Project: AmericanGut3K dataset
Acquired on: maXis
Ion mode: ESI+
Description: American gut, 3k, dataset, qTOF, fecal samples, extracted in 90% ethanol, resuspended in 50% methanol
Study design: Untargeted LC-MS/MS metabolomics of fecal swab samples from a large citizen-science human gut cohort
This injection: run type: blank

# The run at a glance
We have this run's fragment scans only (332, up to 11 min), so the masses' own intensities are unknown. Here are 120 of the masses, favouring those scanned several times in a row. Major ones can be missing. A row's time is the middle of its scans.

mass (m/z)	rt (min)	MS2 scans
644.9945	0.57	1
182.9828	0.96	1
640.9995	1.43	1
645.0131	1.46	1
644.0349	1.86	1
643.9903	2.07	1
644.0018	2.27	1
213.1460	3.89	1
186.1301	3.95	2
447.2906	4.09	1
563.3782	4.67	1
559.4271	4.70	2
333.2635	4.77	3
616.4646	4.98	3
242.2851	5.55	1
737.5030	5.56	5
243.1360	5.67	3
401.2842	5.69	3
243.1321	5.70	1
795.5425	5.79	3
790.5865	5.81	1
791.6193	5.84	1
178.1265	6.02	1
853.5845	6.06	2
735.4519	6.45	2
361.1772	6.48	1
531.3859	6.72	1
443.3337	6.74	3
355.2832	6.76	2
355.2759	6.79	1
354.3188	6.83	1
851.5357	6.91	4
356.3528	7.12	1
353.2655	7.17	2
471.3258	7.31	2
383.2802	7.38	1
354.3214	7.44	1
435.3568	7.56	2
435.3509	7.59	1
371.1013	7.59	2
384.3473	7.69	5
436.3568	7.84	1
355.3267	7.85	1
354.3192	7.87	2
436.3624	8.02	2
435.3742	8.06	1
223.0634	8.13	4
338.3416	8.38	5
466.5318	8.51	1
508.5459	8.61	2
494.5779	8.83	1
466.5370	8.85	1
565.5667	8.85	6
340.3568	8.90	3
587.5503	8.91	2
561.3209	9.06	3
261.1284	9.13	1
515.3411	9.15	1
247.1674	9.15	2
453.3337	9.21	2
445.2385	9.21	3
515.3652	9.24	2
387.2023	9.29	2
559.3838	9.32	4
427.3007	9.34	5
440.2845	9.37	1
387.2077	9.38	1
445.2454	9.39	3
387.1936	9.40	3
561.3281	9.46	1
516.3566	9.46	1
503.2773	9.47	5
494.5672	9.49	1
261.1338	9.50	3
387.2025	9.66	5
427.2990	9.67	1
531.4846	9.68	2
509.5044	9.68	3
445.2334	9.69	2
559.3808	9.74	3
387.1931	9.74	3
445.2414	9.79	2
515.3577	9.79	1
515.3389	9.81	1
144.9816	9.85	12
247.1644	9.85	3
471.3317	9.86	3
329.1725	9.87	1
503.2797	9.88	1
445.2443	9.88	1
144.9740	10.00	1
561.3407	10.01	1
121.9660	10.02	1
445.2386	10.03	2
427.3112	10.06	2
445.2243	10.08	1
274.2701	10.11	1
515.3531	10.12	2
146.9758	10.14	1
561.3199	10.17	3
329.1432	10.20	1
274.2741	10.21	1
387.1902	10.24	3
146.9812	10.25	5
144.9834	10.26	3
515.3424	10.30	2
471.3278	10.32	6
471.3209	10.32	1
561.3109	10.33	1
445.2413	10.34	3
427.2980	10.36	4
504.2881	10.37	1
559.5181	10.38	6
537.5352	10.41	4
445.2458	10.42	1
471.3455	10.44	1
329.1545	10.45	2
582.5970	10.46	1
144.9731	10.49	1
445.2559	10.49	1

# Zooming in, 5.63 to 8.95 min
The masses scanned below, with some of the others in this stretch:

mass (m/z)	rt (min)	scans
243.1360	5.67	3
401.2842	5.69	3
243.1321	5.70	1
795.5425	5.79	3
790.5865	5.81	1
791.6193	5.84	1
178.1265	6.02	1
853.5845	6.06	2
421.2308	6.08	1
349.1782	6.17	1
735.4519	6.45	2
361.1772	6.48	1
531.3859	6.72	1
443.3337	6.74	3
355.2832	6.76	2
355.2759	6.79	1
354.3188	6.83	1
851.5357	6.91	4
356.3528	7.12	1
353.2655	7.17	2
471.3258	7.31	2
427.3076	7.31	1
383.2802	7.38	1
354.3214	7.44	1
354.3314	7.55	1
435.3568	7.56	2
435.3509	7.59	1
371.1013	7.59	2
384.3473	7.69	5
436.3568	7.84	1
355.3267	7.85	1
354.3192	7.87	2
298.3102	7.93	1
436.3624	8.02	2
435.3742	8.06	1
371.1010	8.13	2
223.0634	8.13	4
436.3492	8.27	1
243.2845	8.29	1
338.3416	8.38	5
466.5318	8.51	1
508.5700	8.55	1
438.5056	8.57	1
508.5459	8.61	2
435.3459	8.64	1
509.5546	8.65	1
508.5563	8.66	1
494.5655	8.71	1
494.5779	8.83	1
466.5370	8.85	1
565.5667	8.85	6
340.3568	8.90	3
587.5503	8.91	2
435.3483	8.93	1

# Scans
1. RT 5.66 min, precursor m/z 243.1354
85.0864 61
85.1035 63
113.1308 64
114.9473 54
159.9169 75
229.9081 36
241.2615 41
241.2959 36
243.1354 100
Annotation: Tentative composition C14H20NaO2+. This scan alone may not settle the call.

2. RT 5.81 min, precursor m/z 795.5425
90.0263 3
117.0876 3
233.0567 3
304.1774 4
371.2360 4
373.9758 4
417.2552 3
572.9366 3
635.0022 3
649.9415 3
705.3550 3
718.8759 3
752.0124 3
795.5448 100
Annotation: Tentative composition C39H80NaO14+. This ion alone may not settle the call.

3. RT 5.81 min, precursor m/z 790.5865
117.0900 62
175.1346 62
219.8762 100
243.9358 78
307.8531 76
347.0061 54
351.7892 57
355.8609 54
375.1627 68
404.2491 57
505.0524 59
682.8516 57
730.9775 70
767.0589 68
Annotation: Tentative composition C39H84NO14+. This scan alone may not settle the call. Some main peaks are unassigned, so the spectrum may be mixed.

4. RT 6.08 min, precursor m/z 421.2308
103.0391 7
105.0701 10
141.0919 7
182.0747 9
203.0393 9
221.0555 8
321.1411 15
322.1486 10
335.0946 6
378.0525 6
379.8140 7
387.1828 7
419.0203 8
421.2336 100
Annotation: Tentatively Tri(butoxyethyl)phosphate, CCCCOCCOP(=O)(OCCOCCCC)OCCOCCCC or a related isomer (C18H39O7P, [M+Na]+).

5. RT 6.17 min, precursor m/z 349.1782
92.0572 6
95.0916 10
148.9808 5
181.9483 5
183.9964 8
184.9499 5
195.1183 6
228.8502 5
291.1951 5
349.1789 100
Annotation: Tentative composition C21H26NaO3+. This ion alone may not settle the call.

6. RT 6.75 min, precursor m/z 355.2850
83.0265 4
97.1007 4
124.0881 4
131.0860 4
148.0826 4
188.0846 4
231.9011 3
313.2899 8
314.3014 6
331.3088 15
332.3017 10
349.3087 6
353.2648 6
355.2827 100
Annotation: Tentative composition C21H39O4+. This scan alone may not settle the call.

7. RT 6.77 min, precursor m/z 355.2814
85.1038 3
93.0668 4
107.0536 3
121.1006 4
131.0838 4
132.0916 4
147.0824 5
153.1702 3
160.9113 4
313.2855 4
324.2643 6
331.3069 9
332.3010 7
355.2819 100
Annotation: The ion is C19H40NaO4+. This ion alone may not settle the call.

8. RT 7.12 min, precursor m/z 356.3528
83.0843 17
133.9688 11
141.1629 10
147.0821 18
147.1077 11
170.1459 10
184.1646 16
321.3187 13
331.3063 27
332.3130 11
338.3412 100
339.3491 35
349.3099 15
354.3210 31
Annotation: Ion C22H46NO2+, likely [M+H]+ of C22H45NO2; structure open.

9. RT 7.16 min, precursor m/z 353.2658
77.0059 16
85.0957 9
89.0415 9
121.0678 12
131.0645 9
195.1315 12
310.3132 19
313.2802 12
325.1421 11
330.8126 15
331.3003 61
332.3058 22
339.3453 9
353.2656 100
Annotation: The ion is C19H38NaO4+. This ion alone may not settle the call. Some main peaks are unassigned, so the spectrum may be mixed.

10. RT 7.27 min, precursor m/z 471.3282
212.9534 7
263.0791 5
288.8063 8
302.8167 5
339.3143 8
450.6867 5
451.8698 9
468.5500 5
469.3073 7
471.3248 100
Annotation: Tentative composition C24H48NaO7+. This ion alone may not settle the call.

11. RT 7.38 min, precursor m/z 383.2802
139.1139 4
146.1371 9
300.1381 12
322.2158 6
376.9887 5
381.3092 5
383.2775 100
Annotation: Tentative composition C22H39O5+. This scan alone may not settle the call.

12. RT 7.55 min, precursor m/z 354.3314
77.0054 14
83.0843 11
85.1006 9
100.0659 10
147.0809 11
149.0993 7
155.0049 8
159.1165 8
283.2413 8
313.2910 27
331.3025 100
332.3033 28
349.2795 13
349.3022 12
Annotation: Low-mass fragments fit 85.1006 C6H13+.

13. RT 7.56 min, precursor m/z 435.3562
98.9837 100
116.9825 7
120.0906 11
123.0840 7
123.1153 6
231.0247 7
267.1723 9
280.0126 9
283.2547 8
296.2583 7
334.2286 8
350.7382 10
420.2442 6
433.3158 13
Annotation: Tentatively 2-amino-6-(octadecanoylamino)hexanoic acid, CCCCCCCCCCCCCCCCCC(=O)NCCCCC(N)C(=O)O or a related isomer (C24H48N2O3, [M+Na]+). This scan alone may not settle the call. Confidence 0.54.
Peak formulas, by exact mass:
296.2583 C18H34NO2+ (loss of C6H14NNaO)

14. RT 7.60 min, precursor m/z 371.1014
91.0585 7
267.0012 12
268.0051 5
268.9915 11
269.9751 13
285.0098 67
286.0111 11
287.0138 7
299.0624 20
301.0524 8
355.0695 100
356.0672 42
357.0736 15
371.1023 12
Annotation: Likely siloxane background ion. Confidence 0.95.

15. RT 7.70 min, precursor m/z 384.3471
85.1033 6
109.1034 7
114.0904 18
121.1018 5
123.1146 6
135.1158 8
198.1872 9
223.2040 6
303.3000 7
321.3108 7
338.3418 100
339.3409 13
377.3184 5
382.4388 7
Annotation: Ion C23H46NO3+, likely [M+H]+ of C23H45NO3; structure open. Confidence 0.76.
Peak formulas, by exact mass:
114.0904 C6H12NO+
121.1018 C9H13+
135.1158 C10H15+
223.2040 C15H27O+ (loss of C8H19NO2)
338.3418 C22H44NO+ (loss of CH2O2)

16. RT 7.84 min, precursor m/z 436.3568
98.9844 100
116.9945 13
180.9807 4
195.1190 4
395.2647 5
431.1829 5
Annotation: Tentative composition C23H51NO4P+. This scan alone may not settle the call. Confidence 0.70.
Peak formulas, by exact mass:
98.9844 H4O4P+

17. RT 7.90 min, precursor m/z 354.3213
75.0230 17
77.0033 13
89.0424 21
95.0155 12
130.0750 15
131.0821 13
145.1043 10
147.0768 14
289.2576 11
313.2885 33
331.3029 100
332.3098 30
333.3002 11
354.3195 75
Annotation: No confident match or formula.

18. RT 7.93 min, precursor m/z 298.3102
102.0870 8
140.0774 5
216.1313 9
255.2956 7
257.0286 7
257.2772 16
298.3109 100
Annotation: Tentative composition C19H40NO+.

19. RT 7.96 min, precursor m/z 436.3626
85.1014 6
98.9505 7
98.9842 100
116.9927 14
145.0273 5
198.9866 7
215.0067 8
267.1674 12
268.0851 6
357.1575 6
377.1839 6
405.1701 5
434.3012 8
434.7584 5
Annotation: Ion C24H52O4P+, likely [M+H]+ of C24H51O4P; structure open. What was isolated is the M+1 isotope of that ion. Confidence 0.73.

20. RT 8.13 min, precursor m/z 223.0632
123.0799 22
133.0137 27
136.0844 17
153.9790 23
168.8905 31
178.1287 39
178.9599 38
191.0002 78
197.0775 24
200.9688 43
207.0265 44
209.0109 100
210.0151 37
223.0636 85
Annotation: Tentative composition C9H19S3+. This scan alone may not settle the call. Some main peaks are unassigned, so the spectrum may be mixed.

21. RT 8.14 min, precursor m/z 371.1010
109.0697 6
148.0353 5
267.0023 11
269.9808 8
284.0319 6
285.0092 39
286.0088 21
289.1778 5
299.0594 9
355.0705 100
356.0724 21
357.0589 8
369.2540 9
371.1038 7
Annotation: Likely siloxane background ion. Confidence 0.95.

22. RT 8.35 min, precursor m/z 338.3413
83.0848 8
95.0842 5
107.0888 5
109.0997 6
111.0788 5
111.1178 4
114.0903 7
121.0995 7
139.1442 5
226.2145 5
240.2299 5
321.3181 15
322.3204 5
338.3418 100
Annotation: The ion is C22H44NO+. This scan alone may not settle the call.

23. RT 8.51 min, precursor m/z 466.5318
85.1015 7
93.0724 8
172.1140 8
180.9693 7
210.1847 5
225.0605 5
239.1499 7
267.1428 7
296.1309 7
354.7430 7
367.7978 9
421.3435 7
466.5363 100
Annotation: Tentative composition C32H68N+. This scan alone may not settle the call.

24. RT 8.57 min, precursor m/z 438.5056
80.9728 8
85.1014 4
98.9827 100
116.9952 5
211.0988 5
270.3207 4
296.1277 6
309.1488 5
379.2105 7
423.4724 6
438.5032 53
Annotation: Likely inorganic or metal-containing ion. This scan alone may not settle the call. Confidence 0.65.

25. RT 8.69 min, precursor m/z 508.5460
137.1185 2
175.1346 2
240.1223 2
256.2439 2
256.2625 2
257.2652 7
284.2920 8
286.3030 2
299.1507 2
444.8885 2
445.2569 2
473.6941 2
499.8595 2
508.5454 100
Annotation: Tentative composition C34H70NO+.

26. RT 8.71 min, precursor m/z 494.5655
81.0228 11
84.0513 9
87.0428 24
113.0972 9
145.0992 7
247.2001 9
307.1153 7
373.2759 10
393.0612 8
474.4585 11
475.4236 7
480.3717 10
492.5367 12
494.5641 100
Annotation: Tentative composition C34H72N+. This scan alone may not settle the call.

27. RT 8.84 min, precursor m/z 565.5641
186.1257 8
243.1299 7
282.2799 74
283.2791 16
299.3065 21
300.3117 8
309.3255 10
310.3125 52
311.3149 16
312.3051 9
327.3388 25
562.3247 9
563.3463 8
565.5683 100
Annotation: Tentative composition C36H73N2O2+. This scan alone may not settle the call.

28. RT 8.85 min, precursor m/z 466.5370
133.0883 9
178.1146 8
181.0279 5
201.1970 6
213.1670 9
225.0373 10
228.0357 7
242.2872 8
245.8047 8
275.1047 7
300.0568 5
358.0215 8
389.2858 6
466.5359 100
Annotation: Tentative composition C32H68N+. This scan alone may not settle the call.

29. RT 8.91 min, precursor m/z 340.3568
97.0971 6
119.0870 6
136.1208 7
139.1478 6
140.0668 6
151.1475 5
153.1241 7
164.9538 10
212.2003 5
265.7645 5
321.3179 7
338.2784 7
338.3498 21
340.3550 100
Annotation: Tentative composition C22H46NO+. This scan alone may not settle the call.

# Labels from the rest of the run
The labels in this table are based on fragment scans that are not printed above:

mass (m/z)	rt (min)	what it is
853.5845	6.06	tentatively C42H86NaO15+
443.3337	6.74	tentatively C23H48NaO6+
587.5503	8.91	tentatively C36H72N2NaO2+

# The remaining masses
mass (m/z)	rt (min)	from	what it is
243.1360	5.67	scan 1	tentatively C14H20NaO2+
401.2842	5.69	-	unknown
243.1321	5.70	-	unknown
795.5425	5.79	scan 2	tentatively C39H80NaO14+
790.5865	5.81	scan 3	tentatively C39H84NO14+ (the spectrum may be mixed)
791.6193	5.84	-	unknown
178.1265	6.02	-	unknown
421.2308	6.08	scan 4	tentatively Tri(butoxyethyl)phosphate or an isomer, C18H39O7P [M+Na]+, usually a lab contaminant
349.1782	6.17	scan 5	tentatively C21H26NaO3+
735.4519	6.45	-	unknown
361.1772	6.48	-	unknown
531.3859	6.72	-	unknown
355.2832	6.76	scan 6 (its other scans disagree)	tentatively C21H39O4+
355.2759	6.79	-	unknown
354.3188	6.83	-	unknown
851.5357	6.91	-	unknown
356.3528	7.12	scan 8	probably C22H45NO2 [M+H]+
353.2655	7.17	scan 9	probably C19H38NaO4+ (the spectrum may be mixed)
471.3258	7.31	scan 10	tentatively C24H48NaO7+
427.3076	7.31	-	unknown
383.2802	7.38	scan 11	tentatively C22H39O5+
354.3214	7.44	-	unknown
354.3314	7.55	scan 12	unknown
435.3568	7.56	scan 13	tentatively 2-amino-6-(octadecanoylamino)hexanoic acid or an isomer, C24H48N2O3 [M+Na]+
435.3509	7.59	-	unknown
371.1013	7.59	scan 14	probably a siloxane background ion
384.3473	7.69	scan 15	probably C23H45NO3 [M+H]+
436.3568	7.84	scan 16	tentatively C23H51NO4P+
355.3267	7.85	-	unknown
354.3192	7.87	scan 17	unknown
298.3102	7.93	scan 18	tentatively C19H40NO+
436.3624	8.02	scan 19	perhaps an isotope peak of C24H52O4P+
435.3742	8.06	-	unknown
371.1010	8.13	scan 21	probably a siloxane background ion
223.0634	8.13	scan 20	tentatively C9H19S3+ (the spectrum may be mixed)
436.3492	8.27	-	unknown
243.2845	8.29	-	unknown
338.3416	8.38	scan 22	probably C22H44NO+
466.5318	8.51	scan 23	tentatively C32H68N+
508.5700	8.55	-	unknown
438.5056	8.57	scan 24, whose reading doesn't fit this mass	unknown
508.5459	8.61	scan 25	tentatively C34H70NO+
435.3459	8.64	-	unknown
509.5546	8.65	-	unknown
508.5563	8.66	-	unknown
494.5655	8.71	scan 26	tentatively C34H72N+
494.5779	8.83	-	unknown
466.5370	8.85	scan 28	tentatively C32H68N+
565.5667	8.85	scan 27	tentatively C36H73N2O2+
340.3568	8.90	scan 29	tentatively C22H46NO+
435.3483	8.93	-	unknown